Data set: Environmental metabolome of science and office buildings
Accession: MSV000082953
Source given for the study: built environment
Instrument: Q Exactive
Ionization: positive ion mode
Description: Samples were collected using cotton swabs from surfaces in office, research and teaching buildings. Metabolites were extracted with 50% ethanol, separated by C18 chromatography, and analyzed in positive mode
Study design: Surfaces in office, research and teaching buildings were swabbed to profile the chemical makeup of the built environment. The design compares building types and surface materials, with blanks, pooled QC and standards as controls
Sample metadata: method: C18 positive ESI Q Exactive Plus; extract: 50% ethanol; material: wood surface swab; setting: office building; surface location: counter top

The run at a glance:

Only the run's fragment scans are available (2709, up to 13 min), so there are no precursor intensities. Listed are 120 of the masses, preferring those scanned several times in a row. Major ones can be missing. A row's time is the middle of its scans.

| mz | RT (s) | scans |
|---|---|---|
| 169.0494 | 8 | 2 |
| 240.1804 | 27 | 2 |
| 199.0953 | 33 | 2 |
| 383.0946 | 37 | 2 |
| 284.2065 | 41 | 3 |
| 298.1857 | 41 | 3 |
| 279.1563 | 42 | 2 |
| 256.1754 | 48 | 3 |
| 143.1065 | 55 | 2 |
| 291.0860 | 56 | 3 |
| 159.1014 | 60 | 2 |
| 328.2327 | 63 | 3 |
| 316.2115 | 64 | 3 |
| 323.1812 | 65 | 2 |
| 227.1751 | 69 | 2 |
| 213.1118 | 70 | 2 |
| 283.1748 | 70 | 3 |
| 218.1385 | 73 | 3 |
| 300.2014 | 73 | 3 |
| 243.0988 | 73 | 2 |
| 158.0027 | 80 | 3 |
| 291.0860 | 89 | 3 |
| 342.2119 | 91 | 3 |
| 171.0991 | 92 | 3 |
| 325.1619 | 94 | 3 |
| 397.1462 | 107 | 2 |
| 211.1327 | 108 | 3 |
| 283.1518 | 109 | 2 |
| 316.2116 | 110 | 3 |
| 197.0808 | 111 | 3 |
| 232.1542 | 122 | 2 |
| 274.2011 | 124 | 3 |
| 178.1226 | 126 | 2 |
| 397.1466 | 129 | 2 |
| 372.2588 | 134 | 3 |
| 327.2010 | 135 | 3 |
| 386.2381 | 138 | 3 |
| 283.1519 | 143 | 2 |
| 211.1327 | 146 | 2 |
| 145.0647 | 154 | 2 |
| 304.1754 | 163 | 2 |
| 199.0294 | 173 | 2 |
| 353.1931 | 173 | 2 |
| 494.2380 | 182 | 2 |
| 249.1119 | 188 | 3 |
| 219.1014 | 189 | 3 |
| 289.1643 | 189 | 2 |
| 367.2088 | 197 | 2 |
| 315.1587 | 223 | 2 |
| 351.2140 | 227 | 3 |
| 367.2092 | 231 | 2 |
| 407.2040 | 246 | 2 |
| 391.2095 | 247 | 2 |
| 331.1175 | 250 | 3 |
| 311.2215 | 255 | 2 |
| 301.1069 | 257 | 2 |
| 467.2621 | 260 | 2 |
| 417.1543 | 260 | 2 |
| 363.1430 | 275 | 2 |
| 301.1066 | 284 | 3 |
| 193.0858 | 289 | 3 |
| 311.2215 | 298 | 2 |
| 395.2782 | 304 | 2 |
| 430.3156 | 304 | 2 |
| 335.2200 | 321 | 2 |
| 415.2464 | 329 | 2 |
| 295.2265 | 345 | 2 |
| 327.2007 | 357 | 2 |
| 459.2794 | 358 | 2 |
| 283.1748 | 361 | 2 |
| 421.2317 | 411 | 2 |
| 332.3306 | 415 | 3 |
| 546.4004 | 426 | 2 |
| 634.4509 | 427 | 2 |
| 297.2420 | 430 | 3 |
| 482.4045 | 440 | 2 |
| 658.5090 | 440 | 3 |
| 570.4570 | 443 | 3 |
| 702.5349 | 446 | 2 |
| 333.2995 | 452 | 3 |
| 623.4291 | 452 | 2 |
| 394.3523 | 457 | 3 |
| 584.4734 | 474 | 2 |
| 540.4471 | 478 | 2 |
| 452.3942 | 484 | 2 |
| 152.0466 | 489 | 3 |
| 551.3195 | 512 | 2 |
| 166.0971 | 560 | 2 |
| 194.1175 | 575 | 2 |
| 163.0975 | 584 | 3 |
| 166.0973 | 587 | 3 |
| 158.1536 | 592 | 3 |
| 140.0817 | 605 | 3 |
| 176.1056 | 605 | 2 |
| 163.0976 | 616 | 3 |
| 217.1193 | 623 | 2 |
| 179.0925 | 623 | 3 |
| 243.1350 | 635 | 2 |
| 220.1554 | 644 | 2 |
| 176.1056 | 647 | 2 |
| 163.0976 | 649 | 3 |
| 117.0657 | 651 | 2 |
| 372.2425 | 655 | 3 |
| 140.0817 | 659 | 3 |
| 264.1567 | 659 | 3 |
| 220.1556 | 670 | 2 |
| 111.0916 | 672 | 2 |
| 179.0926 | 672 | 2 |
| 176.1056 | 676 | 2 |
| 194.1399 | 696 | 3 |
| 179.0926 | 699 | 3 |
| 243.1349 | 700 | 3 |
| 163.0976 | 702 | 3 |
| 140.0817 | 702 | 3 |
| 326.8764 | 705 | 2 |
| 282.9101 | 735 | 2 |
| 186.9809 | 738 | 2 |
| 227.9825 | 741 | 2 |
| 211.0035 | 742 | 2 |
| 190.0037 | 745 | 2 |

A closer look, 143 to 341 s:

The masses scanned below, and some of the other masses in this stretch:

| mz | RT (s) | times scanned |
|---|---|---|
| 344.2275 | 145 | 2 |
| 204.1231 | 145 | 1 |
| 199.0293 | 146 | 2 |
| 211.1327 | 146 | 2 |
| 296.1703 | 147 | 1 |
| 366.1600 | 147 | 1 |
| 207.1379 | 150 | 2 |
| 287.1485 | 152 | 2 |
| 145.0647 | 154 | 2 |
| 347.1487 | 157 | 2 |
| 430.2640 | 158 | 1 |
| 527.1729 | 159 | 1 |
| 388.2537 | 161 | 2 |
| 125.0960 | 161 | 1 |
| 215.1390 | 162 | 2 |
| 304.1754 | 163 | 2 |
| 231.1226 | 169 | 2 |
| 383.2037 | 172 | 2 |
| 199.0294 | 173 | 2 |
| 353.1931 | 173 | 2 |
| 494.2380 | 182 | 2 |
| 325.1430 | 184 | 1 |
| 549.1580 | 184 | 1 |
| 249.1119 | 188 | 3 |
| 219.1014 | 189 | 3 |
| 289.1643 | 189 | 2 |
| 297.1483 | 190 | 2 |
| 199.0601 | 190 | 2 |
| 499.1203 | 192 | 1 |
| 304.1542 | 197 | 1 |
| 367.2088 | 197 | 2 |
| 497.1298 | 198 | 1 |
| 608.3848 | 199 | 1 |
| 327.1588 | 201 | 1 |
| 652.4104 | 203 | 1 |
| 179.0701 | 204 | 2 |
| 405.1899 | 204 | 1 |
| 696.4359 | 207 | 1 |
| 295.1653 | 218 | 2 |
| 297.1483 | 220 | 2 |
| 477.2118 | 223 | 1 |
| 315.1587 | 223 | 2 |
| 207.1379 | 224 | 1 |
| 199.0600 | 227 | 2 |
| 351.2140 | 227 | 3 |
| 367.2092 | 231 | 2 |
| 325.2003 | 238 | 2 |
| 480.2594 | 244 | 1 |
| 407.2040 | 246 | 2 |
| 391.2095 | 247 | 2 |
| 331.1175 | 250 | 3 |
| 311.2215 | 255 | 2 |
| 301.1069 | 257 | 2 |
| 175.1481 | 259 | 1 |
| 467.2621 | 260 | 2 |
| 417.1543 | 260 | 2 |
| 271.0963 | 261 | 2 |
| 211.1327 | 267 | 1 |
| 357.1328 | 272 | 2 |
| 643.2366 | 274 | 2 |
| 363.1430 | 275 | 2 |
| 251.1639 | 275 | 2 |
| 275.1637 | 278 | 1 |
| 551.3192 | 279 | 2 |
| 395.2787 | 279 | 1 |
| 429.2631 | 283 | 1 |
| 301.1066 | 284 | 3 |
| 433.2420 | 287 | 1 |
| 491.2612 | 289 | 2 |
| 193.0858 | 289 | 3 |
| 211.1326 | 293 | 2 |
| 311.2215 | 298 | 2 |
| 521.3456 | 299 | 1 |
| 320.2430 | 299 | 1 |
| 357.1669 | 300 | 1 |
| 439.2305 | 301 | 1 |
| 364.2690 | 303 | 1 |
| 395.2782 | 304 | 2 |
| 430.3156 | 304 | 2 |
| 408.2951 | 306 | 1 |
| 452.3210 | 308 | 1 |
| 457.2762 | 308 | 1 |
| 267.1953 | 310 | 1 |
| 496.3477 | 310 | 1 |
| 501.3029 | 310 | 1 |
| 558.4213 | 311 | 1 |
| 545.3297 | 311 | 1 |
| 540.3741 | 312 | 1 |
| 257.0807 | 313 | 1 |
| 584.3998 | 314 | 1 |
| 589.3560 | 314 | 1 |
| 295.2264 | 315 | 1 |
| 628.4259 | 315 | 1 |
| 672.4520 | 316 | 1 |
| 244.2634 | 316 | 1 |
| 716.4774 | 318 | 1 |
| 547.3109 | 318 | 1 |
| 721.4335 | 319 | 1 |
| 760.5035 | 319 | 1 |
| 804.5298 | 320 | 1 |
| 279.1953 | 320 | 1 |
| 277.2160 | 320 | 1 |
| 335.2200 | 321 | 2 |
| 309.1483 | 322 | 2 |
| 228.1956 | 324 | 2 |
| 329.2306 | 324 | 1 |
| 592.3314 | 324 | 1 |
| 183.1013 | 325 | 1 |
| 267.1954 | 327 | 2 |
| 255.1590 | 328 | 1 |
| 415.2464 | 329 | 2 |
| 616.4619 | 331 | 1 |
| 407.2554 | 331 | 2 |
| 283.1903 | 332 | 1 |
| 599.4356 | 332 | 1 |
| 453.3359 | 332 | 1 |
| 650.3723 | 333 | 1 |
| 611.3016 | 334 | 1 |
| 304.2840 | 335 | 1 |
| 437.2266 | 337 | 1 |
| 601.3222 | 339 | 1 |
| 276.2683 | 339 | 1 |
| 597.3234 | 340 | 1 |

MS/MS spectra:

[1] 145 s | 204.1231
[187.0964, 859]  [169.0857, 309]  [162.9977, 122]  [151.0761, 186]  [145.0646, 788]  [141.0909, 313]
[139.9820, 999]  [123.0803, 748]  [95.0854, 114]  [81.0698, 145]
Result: C9H18NO4+; most likely C9H14O4 as [M+NH4]+. No structure assigned.
Peaks:
  81.0698 C6H9+
  95.0854 C7H11+
  123.0803 C8H11O+
  141.0909 C8H13O2+ loss of CH5NO2
  151.0761 C9H11O2+ loss of 2 H2O + NH3
  169.0857 C9H13O3+ loss of H2O + NH3
  187.0964 C9H15O4+ loss of NH3

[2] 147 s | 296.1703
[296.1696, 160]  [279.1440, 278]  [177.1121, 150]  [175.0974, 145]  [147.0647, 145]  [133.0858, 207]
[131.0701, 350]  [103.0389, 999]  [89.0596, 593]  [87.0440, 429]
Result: [M+NH4]+ of C12H22O7; best candidate, uncertain: 1,4,7,10,13,16-hexaoxacyclooctadecan-2-one, O=C1COCCOCCOCCOCCOCCO1.
Candidates for C12H22O7 [M+NH4]+, with the chance of each:
  1,4,7,10,13,16-hexaoxacyclooctadecan-2-one, O=C1COCCOCCOCCOCCOCCO1, p=63%
  not listed, p=37%
Peaks:
  87.0440 C4H7O2+
  89.0596 C4H9O2+
  103.0389 C4H7O3+
  131.0701 C6H11O3+
  133.0858 C6H13O3+
  147.0647 C6H11O4+
  177.1121 C8H17O4+
  279.1440 C12H23O7+ loss of NH3
  296.1696 C12H26NO7+ precursor

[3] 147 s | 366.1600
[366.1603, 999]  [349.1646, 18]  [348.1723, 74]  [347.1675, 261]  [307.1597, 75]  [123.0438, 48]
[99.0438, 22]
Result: Best ion formula, uncertain: C17H26NaO7+. The selected precursor is its M+1 isotope peak.

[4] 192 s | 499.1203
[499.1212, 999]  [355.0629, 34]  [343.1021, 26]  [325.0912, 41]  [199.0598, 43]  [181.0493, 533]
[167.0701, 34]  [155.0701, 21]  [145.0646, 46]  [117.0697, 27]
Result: Best ion formula, uncertain: C23H24NaO11+.
Peaks:
  117.0697 C9H9+
  145.0646 C10H9O+
  167.0701 C9H11O3+
  181.0493 C9H9O4+
  199.0598 C9H11O5+
  325.0912 C15H17O8+
  343.1021 C15H19O9+
  355.0629 C13H16NaO10+
  499.1212 C23H24NaO11+ precursor

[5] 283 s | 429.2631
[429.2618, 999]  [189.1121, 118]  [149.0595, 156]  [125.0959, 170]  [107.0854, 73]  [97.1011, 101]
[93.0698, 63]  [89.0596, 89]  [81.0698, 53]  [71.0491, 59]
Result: Best ion formula, uncertain: C26H37O5+.
Peaks:
  71.0491 C4H7O+
  81.0698 C6H9+
  93.0698 C7H9+
  97.1011 C7H13+
  107.0854 C8H11+
  125.0959 C8H13O+
  149.0595 C9H9O2+
  189.1121 C9H17O4+
  429.2618 C26H37O5+ precursor

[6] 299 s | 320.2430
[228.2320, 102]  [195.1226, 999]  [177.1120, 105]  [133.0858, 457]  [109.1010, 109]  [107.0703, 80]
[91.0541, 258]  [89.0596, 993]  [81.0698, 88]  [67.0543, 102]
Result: C16H34NO5+; most likely C16H30O5 as [M+NH4]+. No structure assigned.
Candidates for C16H30O5 [M+NH4]+, with the chance of each:
  2-[2-[2-(2-octa-2,7-dienoxyethoxy)ethoxy]ethoxy]ethanol, C=CCCCC=CCOCCOCCOCCOCCO, p=17%
  OCCOCCOCCOCCOC1CCC=CCCC1 (in silico), p=4%
  not listed, p=79%
Peaks:
  67.0543 C5H7+
  81.0698 C6H9+
  89.0596 C4H9O2+
  91.0541 C7H7+
  107.0703 C4H11O3+
  109.1010 C8H13+
  133.0858 C6H13O3+
  177.1120 C8H17O4+
  195.1226 C8H19O5+
  228.2320 C14H30NO+ loss of C2H4O4

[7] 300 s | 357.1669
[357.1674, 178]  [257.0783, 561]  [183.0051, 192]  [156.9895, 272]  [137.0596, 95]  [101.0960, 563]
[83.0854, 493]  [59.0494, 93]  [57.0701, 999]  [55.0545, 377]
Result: C14H30O8P+; most likely C14H29O8P as [M+H]+. No structure assigned.
Candidates for C14H29O8P [M+H]+, with the chance of each:
  CCCCOCCOP(=O)(OCCOCCCC)OCC(=O)O (in silico), p=15%
  not listed, p=85%
Peaks:
  55.0545 C4H7+
  57.0701 C4H9+
  59.0494 C3H7O+
  83.0854 C6H11+
  101.0960 C6H13O+
  137.0596 C8H9O2+
  156.9895 C2H6O6P+
  183.0051 C4H8O6P+
  257.0783 C8H18O7P+
  357.1674 C14H30O8P+ precursor

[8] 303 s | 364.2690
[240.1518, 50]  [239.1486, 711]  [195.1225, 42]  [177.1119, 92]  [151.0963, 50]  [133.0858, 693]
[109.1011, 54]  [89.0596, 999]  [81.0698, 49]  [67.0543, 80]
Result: C18H38NO6+; most likely C18H34O6 as [M+NH4]+. No structure assigned.
Candidates for C18H34O6 [M+NH4]+, with the chance of each:
  C=CCCCC=CCOCCOCCOCCOCCOCCO, p=35%
  not listed, p=65%
Peaks:
  67.0543 C5H7+
  81.0698 C6H9+
  89.0596 C4H9O2+
  109.1011 C8H13+
  133.0858 C6H13O3+
  151.0963 C6H15O4+
  177.1119 C8H17O4+
  195.1225 C8H19O5+
  239.1486 C10H23O6+

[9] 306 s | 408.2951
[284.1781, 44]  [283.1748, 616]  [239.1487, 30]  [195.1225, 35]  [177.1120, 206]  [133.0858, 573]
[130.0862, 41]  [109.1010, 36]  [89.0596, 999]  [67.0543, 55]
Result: Best ion formula, uncertain: C20H42NO7+.
Peaks:
  67.0543 C5H7+
  89.0596 C4H9O2+
  130.0862 C6H12NO2+
  133.0858 C6H13O3+
  177.1120 C8H17O4+
  283.1748 C12H27O7+

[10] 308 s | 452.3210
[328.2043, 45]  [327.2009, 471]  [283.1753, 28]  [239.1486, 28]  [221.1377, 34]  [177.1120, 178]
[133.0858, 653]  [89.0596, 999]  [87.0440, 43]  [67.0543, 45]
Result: Best ion formula, uncertain: C22H46NO8+.
Peaks:
  67.0543 C5H7+
  87.0440 C4H7O2+
  89.0596 C4H9O2+
  133.0858 C6H13O3+
  177.1120 C8H17O4+
  327.2009 C14H31O8+

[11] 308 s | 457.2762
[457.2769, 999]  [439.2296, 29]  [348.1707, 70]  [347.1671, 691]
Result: Best ion formula, uncertain: C22H42NaO8+. May be an in-source fragment.
Peaks:
  347.1671 C14H28NaO8+
  457.2769 C22H42NaO8+ precursor

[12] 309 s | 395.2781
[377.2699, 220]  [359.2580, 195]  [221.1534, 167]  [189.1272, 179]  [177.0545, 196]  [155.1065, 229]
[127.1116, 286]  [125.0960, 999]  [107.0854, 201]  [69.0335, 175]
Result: Ion formula C23H39O5+; adduct and structure open.
Peaks:
  69.0335 C4H5O+
  107.0854 C8H11+
  125.0960 C8H13O+
  127.1116 C8H15O+
  155.1065 C9H15O2+
  177.0545 C10H9O3+
  189.1272 C13H17O+
  221.1534 C14H21O2+
  359.2580 C23H35O3+ loss of 2 H2O

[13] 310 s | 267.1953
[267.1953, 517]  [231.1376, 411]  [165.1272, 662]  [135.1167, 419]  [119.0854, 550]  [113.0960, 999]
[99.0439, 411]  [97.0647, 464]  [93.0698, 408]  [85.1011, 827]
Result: Ion formula C16H27O3+; adduct and structure open.
Peaks:
  85.1011 C6H13+
  93.0698 C7H9+
  97.0647 C6H9O+
  99.0439 C5H7O2+
  113.0960 C7H13O+
  119.0854 C9H11+
  135.1167 C10H15+
  165.1272 C11H17O+
  267.1953 C16H27O3+ precursor

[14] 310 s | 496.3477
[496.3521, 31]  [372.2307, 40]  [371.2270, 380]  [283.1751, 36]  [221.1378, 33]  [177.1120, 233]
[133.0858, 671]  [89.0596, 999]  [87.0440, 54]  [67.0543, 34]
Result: Best ion formula, uncertain: C24H50NO9+.
Peaks:
  87.0440 C4H7O2+
  89.0596 C4H9O2+
  133.0858 C6H13O3+
  177.1120 C8H17O4+
  371.2270 C16H35O9+
  496.3521 C24H50NO9+ precursor

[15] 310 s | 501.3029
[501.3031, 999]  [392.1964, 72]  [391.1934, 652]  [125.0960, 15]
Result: Best ion formula, uncertain: C24H46NaO9+. Another ion of the same compound would help confirm this.
Peaks:
  391.1934 C16H32NaO9+
  501.3031 C24H46NaO9+ precursor

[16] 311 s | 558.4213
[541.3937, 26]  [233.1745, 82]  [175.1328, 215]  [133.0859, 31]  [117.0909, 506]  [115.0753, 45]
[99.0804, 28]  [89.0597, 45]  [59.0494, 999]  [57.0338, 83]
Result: C27H56O10, seen as [M+NH4]+; assigned to PPG (9), CC(O)COC(C)COC(C)COC(C)COC(C)COC(C)COC(C)COC(C)COC(C)CO. Class: Organooxygen compounds.
Candidates for C27H56O10 [M+NH4]+, with the chance of each:
  PPG (9), CC(O)COC(C)COC(C)COC(C)COC(C)COC(C)COC(C)COC(C)COC(C)CO, p=96%
  not listed, p=4%
Peaks:
  57.0338 C3H5O+
  59.0494 C3H7O+
  89.0597 C4H9O2+ from *COC(C)CO
  115.0753 C6H11O2+
  117.0909 C6H13O2+
  175.1328 C9H19O3+
  233.1745 C12H25O4+

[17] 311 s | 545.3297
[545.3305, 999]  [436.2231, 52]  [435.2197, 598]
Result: Candidate ion formulas, none certain: C26H50NaO10+ 0.35; C32H49O5S+ 0.15.

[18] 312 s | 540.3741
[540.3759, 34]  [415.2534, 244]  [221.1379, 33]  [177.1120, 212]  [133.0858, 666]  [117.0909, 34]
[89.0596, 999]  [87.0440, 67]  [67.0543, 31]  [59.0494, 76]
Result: Best ion formula, uncertain: C26H54NO10+.
Peaks:
  59.0494 C3H7O+
  87.0440 C4H7O2+
  89.0596 C4H9O2+
  133.0858 C6H13O3+
  177.1120 C8H17O4+
  415.2534 C18H39O10+
  540.3759 C26H54NO10+ precursor

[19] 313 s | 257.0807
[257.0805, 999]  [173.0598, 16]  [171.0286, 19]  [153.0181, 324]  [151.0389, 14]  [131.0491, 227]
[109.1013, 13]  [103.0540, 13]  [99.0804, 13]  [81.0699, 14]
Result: Putatively Pinocembrin (C15H12O4, [M+H]+): Oc1cc(O)c2c(c1)OC(c1ccccc1)CC2=O. Compound class: Flavonoids.
Peaks:
  103.0540 C8H7+
  131.0491 C9H7O+
  151.0389 C8H7O3+
  153.0181 C7H5O4+
  173.0598 C11H9O2+ loss of C4H4O2
  257.0805 C15H13O4+ precursor

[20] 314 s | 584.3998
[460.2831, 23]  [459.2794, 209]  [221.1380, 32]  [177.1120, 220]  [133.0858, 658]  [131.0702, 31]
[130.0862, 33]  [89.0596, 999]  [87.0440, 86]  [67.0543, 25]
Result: C28H58NO11+; most likely C28H54O11 as [M+NH4]+. No structure assigned.
Peaks:
  87.0440 C4H7O2+
  89.0596 C4H9O2+
  133.0858 C6H13O3+
  177.1120 C8H17O4+
  459.2794 C20H43O11+

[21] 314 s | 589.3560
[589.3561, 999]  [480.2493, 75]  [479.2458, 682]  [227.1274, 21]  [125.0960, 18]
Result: Elutes with scan 20, and the two masses fit one molecule, C28H54O11, as [M+NH4]+ there and [M+Na]+ here. That would make the ion C28H54NaO11+.
Peaks:
  479.2458 C20H40NaO11+
  589.3561 C28H54NaO11+ precursor

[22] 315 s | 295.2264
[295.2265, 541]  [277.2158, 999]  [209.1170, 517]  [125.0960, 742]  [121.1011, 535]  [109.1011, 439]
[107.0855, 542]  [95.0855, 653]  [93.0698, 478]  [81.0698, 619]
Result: C18H31O3+; most likely C18H30O3 as [M+H]+. No structure assigned.
Peaks:
  81.0698 C6H9+
  93.0698 C7H9+
  95.0855 C7H11+
  107.0855 C8H11+
  109.1011 C8H13+
  121.1011 C9H13+
  125.0960 C8H13O+
  209.1170 C12H17O3+ loss of C6H14
  277.2158 C18H29O2+ loss of H2O
  295.2265 C18H31O3+ precursor

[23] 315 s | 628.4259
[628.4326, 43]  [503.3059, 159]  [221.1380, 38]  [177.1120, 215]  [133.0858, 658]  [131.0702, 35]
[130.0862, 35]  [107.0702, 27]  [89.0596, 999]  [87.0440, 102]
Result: Fragments with one fitting formula: 133.0858 C6H13O3+, 89.0596 C4H9O2+, 87.0440 C4H7O2+. Commonly read as 133.0858 (polyethylene glycol unit), 89.0596 (polyethylene glycol unit), though other structures fit. Candidate ion formulas, none certain: C30H62NO12+ 0.48.

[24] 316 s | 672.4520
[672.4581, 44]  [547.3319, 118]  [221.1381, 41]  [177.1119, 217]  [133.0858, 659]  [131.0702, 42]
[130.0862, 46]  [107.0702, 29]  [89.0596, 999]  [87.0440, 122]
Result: Best ion formula, uncertain: C32H66NO13+. The call may need more than this one scan.
Peaks:
  87.0440 C4H7O2+
  89.0596 C4H9O2+
  131.0702 C6H11O3+
  133.0858 C6H13O3+
  177.1119 C8H17O4+
  221.1381 C10H21O5+
  547.3319 C24H51O13+
  672.4581 C32H66NO13+ precursor

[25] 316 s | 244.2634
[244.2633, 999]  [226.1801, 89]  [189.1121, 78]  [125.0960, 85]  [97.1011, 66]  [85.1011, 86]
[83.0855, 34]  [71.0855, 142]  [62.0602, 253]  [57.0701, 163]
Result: C15H34NO+; most likely C15H33NO as [M+H]+. No structure assigned.
Candidates for C15H33NO [M+H]+, with the chance of each:
  2-(tridecan-2-ylamino)ethanol, CCCCCCCCCCCC(C)NCCO, p=23%
  not listed, p=77%
Peaks:
  57.0701 C4H9+
  62.0602 C2H8NO+
  71.0855 C5H11+
  83.0855 C6H11+
  85.1011 C6H13+
  97.1011 C7H13+
  244.2633 C15H34NO+ precursor

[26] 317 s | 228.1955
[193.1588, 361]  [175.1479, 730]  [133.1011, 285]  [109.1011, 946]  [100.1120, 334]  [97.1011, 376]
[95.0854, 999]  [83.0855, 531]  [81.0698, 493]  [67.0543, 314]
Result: Ion formula C13H26NO2+; adduct and structure open. Class: Fatty Acyls.
Peaks:
  67.0543 C5H7+
  81.0698 C6H9+
  83.0855 C6H11+
  95.0854 C7H11+
  97.1011 C7H13+
  100.1120 C6H14N+
  109.1011 C8H13+
  133.1011 C10H13+
  175.1479 C13H19+ loss of 2 H2O + NH3
  193.1588 C13H21O+ loss of H2O + NH3

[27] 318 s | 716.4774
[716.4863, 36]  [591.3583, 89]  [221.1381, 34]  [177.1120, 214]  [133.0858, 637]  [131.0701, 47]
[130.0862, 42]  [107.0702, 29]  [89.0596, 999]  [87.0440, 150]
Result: Fragments with one fitting formula: 133.0858 C6H13O3+, 89.0596 C4H9O2+, 87.0440 C4H7O2+. Commonly read as 133.0858 (polyethylene glycol unit), 89.0596 (polyethylene glycol unit), though other structures fit. Candidate ion formulas, none certain: C34H70NO14+ 0.41.

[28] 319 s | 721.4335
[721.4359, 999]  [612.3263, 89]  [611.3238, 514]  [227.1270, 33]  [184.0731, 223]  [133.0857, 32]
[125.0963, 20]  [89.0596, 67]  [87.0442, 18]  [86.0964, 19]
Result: Fragments with one fitting formula: 133.0857 C6H13O3+, 89.0596 C4H9O2+.

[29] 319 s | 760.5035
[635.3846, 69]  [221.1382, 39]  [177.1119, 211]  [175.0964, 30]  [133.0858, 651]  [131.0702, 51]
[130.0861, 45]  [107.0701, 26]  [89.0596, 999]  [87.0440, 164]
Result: Fragments with one fitting formula: 133.0858 C6H13O3+, 131.0702 C6H11O3+, 89.0596 C4H9O2+, 87.0440 C4H7O2+. Commonly read as 133.0858 (polyethylene glycol unit), 89.0596 (polyethylene glycol unit), though other structures fit.

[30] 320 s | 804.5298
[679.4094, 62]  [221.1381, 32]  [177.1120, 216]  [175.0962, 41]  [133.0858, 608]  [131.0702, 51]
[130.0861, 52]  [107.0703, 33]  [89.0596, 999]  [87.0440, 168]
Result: Fragments with one fitting formula: 133.0858 C6H13O3+, 131.0702 C6H11O3+, 130.0861 C6H12NO2+, 89.0596 C4H9O2+, 87.0440 C4H7O2+. Commonly read as 133.0858 (polyethylene glycol unit), 89.0596 (polyethylene glycol unit), though other structures fit.

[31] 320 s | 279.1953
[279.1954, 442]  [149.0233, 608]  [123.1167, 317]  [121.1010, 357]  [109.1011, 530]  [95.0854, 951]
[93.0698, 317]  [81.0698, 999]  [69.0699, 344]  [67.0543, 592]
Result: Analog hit: FA 17:2;O | [M+H-H2O]+ | delta +13.9793 | +O -H2. That gives C17H27O3+. The formula is firmer than the structure.
Peaks:
  67.0543 C5H7+
  69.0699 C5H9+
  81.0698 C6H9+
  93.0698 C7H9+
  95.0854 C7H11+
  109.1011 C8H13+
  121.1010 C9H13+
  123.1167 C9H15+
  279.1954 C17H27O3+ precursor

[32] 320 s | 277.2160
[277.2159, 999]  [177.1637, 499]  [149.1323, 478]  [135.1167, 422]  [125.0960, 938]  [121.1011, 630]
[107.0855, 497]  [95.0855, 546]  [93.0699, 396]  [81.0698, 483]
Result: Ion formula C18H29O2+; adduct and structure open.
Peaks:
  81.0698 C6H9+
  93.0699 C7H9+
  95.0855 C7H11+
  107.0855 C8H11+
  121.1011 C9H13+
  125.0960 C8H13O+
  135.1167 C10H15+
  149.1323 C11H17+
  177.1637 C13H21+
  277.2159 C18H29O2+ precursor

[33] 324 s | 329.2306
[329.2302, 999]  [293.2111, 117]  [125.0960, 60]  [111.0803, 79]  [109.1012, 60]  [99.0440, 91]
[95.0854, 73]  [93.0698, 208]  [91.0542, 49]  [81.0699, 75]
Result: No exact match. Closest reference: FA 18:2;O ([M+H]+ 297.2424), shifted by +31.9898 (+O2). Formula C18H32O5, [M+H]+. The formula is firmer than the structure.
Peaks:
  81.0699 C6H9+
  91.0542 C7H7+
  93.0698 C7H9+
  95.0854 C7H11+
  99.0440 C5H7O2+
  109.1012 C8H13+
  111.0803 C7H11O+
  125.0960 C8H13O+
  293.2111 C18H29O3+ loss of 2 H2O
  329.2302 C18H33O5+ precursor

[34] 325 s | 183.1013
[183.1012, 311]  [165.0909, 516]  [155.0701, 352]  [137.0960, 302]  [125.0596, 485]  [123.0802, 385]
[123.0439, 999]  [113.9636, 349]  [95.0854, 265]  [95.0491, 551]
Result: Ion formula C10H15O3+; adduct and structure open.
Peaks:
  95.0491 C6H7O+ loss of C4H8O2
  95.0854 C7H11+ loss of C3H4O3
  123.0439 C7H7O2+ loss of C3H8O
  123.0802 C8H11O+ loss of C2H4O2
  125.0596 C7H9O2+ loss of C3H6O
  137.0960 C9H13O+ loss of CH2O2
  155.0701 C8H11O3+ loss of C2H4
  165.0909 C10H13O2+ loss of H2O
  183.1012 C10H15O3+ precursor

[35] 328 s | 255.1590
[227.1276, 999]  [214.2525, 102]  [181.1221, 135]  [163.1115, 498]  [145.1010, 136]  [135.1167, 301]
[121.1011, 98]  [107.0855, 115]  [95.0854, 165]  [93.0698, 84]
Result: Ion formula C14H23O4+; adduct and structure open.
Peaks:
  93.0698 C7H9+
  95.0854 C7H11+
  107.0855 C8H11+
  121.1011 C9H13+
  135.1167 C10H15+
  145.1010 C11H13+
  163.1115 C11H15O+ loss of C3H8O3
  181.1221 C11H17O2+ loss of C3H6O2
  227.1276 C12H19O4+ loss of C2H4

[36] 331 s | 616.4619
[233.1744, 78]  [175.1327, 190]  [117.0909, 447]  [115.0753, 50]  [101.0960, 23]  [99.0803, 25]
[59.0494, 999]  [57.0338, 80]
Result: Likely PPG (10), CC(O)COC(C)COC(C)COC(C)COC(C)COC(C)COC(C)COC(C)COC(C)COC(C)CO (C30H62O11, [M+NH4]+).
Candidates for C30H62O11 [M+NH4]+, with the chance of each:
  PPG (10), CC(O)COC(C)COC(C)COC(C)COC(C)COC(C)COC(C)COC(C)COC(C)COC(C)CO, p=81%
  CC(O)COC(C)COC(C)COC(C)COC(C)COCC(C)OCC(C)OCC(C)OCC(C)OCC(C)O, p=6%
  not listed, p=13%
Peaks:
  57.0338 C3H5O+
  59.0494 C3H7O+
  115.0753 C6H11O2+
  117.0909 C6H13O2+
  175.1327 C9H19O3+
  233.1744 C12H25O4+

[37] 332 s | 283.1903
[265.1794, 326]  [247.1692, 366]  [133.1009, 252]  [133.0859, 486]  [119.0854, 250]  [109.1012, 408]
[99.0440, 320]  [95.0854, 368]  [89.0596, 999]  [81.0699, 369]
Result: C16H27O4+; most likely C16H26O4 as [M+H]+. No structure assigned.
Peaks:
  81.0699 C6H9+
  95.0854 C7H11+
  99.0440 C5H7O2+
  109.1012 C8H13+
  119.0854 C9H11+
  133.1009 C10H13+
  247.1692 C16H23O2+ loss of 2 H2O
  265.1794 C16H25O3+ loss of H2O

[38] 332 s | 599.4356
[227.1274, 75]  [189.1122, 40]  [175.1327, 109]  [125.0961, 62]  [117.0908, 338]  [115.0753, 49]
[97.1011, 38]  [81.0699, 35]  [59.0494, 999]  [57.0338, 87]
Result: Appears at about the same time as scan 36, and together they fit one molecule, C30H62O11, as [M+NH4]+ there and [M+H]+ here. C30H62O11, [M+H]+: PPG (10) or an isomer (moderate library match). CC(O)COC(C)COC(C)COC(C)COC(C)COC(C)COC(C)COC(C)COC(C)COC(C)CO.
Peaks:
  57.0338 C3H5O+
  59.0494 C3H7O+
  115.0753 C6H11O2+
  117.0908 C6H13O2+
  175.1327 C9H19O3+

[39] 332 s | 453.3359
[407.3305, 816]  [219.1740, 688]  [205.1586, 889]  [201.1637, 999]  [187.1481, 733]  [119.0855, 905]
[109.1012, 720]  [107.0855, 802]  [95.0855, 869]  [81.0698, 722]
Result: Ion formula C30H45O3+; adduct and structure open. Class: Prenol lipids.
Peaks:
  81.0698 C6H9+
  95.0855 C7H11+
  107.0855 C8H11+
  109.1012 C8H13+
  119.0855 C9H11+
  187.1481 C14H19+
  201.1637 C15H21+
  205.1586 C14H21O+
  219.1740 C15H23O+
  407.3305 C29H43O+ loss of CH2O2

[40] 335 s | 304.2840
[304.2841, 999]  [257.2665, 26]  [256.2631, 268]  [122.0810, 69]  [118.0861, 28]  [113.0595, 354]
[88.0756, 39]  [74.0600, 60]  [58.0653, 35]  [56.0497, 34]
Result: Ion formula C17H38NO3+; adduct and structure open. Class: Organonitrogen compounds.
Peaks:
  56.0497 C3H6N+
  58.0653 C3H8N+
  74.0600 C3H8NO+
  88.0756 C4H10NO+
  113.0595 C6H9O2+
  118.0861 C5H12NO2+
  122.0810 C4H12NO3+
  256.2631 C16H34NO+ loss of CH4O2
  304.2841 C17H38NO3+ precursor

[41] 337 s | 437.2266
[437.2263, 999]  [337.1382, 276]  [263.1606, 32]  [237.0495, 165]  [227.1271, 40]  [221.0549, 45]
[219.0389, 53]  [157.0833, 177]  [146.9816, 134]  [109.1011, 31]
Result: C18H39NaO8P+; most likely C18H39O8P as [M+Na]+. No structure assigned. Class: Organic phosphoric acids and derivatives.
Candidates for C18H39O8P [M+Na]+, with the chance of each:
  bis(2-butoxyethyl) 2-(3-hydroxybutoxy)ethyl phosphate, CCCCOCCOP(=O)(OCCOCCCC)OCCOCCC(C)O, p=10%
  bis(2-butoxyethyl) 2-(4-hydroxybutoxy)ethyl phosphate, CCCCOCCOP(=O)(OCCOCCCC)OCCOCCCCO, p=9%
  not listed, p=81%
Peaks:
  109.1011 C8H13+
  146.9816 C2H5NaO4P+
  157.0833 C6H14NaO3+
  219.0389 C6H13NaO5P+
  221.0549 C6H15NaO5P+
  227.1271 C12H19O4+
  237.0495 C6H15NaO6P+
  337.1382 C12H27NaO7P+
  437.2263 C18H39NaO8P+ precursor

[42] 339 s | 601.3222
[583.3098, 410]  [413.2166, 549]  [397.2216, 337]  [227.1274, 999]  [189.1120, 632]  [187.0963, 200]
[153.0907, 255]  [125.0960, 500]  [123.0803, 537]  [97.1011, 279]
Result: C30H49O12+; most likely C30H48O12 as [M+H]+. No structure assigned.
Peaks:
  97.1011 C7H13+
  123.0803 C8H11O+
  125.0960 C8H13O+
  153.0907 C9H13O2+
  187.0963 C9H15O4+
  189.1120 C9H17O4+
  227.1274 C12H19O4+
  397.2216 C21H33O7+
  413.2166 C21H33O8+
  583.3098 C30H47O11+ loss of H2O

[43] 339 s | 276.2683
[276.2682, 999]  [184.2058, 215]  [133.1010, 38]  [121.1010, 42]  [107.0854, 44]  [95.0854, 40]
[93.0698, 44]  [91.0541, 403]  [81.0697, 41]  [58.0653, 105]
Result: Ion formula C19H34N+; adduct and structure open. Class: Benzene and substituted derivatives.
Peaks:
  58.0653 C3H8N+
  81.0697 C6H9+
  91.0541 C7H7+
  93.0698 C7H9+
  95.0854 C7H11+
  107.0854 C8H11+
  121.1010 C9H13+
  133.1010 C10H13+
  184.2058 C12H26N+ loss of C7H8
  276.2682 C19H34N+ precursor

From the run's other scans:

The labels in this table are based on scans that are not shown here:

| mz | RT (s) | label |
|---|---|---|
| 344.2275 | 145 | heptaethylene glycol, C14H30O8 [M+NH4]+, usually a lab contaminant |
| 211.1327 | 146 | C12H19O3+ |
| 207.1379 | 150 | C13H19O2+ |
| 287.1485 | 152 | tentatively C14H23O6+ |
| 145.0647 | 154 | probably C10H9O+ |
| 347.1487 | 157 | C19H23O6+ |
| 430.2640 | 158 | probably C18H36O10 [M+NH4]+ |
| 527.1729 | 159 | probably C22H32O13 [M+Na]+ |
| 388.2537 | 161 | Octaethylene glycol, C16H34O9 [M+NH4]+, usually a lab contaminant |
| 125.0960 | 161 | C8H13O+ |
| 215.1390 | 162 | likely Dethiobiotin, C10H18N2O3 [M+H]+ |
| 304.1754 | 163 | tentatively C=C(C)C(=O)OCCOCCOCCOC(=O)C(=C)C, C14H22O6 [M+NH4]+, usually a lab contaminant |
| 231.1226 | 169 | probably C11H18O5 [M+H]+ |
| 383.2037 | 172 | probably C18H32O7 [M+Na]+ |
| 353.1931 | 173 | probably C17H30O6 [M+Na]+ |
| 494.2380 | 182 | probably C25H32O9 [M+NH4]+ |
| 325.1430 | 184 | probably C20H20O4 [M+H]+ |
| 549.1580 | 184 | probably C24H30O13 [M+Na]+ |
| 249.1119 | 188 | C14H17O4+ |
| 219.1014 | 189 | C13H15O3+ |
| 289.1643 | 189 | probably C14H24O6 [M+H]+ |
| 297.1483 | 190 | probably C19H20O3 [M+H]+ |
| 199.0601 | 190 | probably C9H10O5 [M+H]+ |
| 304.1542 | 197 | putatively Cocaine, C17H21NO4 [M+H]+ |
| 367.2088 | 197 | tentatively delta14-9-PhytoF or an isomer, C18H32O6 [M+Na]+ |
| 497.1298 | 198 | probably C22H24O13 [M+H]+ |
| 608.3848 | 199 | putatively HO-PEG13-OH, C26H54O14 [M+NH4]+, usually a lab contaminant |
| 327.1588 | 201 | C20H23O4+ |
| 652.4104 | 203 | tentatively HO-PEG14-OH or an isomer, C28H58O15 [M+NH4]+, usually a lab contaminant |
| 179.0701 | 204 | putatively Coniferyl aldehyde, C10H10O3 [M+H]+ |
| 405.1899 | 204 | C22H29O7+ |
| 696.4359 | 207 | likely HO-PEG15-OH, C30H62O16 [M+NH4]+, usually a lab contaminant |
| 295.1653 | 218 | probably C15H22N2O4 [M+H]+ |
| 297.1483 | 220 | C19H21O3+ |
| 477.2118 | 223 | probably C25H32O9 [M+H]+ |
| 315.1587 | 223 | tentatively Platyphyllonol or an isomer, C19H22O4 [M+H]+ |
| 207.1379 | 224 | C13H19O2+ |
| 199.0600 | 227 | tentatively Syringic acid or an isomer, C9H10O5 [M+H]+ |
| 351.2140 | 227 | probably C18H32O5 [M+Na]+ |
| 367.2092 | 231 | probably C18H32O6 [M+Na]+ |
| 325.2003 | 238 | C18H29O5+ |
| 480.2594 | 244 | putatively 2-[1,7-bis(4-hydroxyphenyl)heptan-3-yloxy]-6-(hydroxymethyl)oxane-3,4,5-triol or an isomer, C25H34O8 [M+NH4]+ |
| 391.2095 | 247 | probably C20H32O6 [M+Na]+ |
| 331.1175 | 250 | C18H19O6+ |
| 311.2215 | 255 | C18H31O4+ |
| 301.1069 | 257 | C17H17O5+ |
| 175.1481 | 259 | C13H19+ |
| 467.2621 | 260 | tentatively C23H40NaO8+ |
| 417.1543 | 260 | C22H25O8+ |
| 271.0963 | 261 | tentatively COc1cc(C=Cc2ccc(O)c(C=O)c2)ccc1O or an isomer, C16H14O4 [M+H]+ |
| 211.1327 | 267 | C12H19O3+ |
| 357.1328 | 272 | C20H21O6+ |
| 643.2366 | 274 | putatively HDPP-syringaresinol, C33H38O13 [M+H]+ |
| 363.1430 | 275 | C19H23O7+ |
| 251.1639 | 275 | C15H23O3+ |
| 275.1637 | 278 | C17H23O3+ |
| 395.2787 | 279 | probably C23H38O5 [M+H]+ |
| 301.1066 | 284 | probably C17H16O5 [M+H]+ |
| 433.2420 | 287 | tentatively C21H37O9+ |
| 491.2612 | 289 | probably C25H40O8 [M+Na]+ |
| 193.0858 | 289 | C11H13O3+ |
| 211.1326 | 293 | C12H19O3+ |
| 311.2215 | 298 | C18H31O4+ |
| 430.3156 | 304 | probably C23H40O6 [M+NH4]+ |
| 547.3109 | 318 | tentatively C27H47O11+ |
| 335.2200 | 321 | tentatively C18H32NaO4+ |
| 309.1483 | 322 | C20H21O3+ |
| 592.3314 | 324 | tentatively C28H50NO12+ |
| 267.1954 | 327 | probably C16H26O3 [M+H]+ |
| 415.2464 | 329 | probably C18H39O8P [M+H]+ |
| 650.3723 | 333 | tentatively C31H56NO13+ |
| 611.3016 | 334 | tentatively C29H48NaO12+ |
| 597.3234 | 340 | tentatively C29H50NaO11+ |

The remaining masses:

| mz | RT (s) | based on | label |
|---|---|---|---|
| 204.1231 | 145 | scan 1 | probably C9H14O4 [M+NH4]+ |
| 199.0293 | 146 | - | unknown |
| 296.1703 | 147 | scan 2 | tentatively 1,4,7,10,13,16-hexaoxacyclooctadecan-2-one, C12H22O7 [M+NH4]+, usually a lab contaminant |
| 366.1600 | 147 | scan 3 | perhaps an isotope peak of C17H26NaO7+ |
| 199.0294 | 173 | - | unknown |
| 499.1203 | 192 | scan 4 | tentatively C23H24NaO11+ |
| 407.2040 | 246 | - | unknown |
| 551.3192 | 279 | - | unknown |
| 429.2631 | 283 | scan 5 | tentatively C26H37O5+ |
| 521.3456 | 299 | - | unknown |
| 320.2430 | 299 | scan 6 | probably C16H30O5 [M+NH4]+, in a PEG-type series, so probably a contaminant |
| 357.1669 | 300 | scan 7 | probably C14H29O8P [M+H]+ |
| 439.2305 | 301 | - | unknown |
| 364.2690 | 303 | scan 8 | probably C18H34O6 [M+NH4]+, in a PEG-type series, so probably a contaminant |
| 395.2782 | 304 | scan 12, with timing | probably [M+H-H2O]+ of the molecule that gives 430.3156 (C23H40O6) |
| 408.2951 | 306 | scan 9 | tentatively C20H42NO7+, in a PEG-type series, so probably a contaminant |
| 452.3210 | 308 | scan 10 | tentatively C22H46NO8+, in a PEG-type series, so probably a contaminant |
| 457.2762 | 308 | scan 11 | tentatively C22H42NaO8+, in a PEG-type series, so probably a contaminant |
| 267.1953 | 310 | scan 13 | C16H27O3+ |
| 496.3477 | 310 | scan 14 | tentatively C24H50NO9+, in a PEG-type series, so probably a contaminant |
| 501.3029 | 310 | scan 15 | tentatively C24H46NaO9+, in a PEG-type series, so probably a contaminant |
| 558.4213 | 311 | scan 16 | PPG (9), C27H56O10 [M+NH4]+, usually a lab contaminant |
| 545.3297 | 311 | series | probably an ethoxylated polymer, one of a series with steps of C2H4O |
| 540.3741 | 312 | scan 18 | tentatively C26H54NO10+, in a PEG-type series, so probably a contaminant |
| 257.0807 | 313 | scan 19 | putatively Pinocembrin, C15H12O4 [M+H]+ |
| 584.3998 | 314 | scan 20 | probably C28H54O11 [M+NH4]+, in a PEG-type series, so probably a contaminant |
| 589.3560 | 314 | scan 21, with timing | probably [M+Na]+ of the molecule that gives 584.3998 (C28H54O11), in a PEG-type series, so probably a contaminant |
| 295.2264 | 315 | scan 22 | probably C18H30O3 [M+H]+ |
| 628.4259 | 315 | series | probably an ethoxylated polymer, one of a series with steps of C2H4O |
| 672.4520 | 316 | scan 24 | tentatively C32H66NO13+, in a PEG-type series, so probably a contaminant |
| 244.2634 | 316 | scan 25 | probably C15H33NO [M+H]+ |
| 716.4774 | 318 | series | probably an ethoxylated polymer, one of a series with steps of C2H4O |
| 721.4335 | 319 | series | probably an ethoxylated polymer, one of a series with steps of C2H4O |
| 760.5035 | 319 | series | probably an ethoxylated polymer, one of a series with steps of C2H4O |
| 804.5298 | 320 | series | probably an ethoxylated polymer, one of a series with steps of C2H4O |
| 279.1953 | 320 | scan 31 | C17H27O3+ |
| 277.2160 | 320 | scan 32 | C18H29O2+ |
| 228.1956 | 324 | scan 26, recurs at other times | C13H26NO2+ (perhaps background, or a peak's tail) |
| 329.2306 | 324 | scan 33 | probably C18H32O5 [M+H]+ |
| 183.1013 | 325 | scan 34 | C10H15O3+ |
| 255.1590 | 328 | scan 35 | C14H23O4+ |
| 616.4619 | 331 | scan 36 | likely PPG (10), C30H62O11 [M+NH4]+, usually a lab contaminant |
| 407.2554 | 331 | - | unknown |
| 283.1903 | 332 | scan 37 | probably C16H26O4 [M+H]+ |
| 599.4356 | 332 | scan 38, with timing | probably [M+H]+ of the molecule that gives 616.4619 (likely PPG (10)), usually a lab contaminant |
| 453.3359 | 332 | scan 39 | C30H45O3+ |
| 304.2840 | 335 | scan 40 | C17H38NO3+ |
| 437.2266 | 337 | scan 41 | probably C18H39O8P [M+Na]+ |
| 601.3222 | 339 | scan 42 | probably C30H48O12 [M+H]+ |
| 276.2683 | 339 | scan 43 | C19H34N+ |

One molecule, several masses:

- At 304 s, 2 masses probably come from one molecule, C23H40O6: 430.3156 [M+NH4]+ and 395.2782 [M+H-H2O]+.
- At 314 s, 2 masses probably come from one molecule, C28H54O11, in a PEG-type series, so probably a contaminant: 584.3998 [M+NH4]+ and 589.3560 [M+Na]+.
- At 331 s, 2 masses probably come from one molecule, likely PPG (10) (C30H62O11), usually a lab contaminant: 616.4619 [M+NH4]+ and 599.4356 [M+H]+.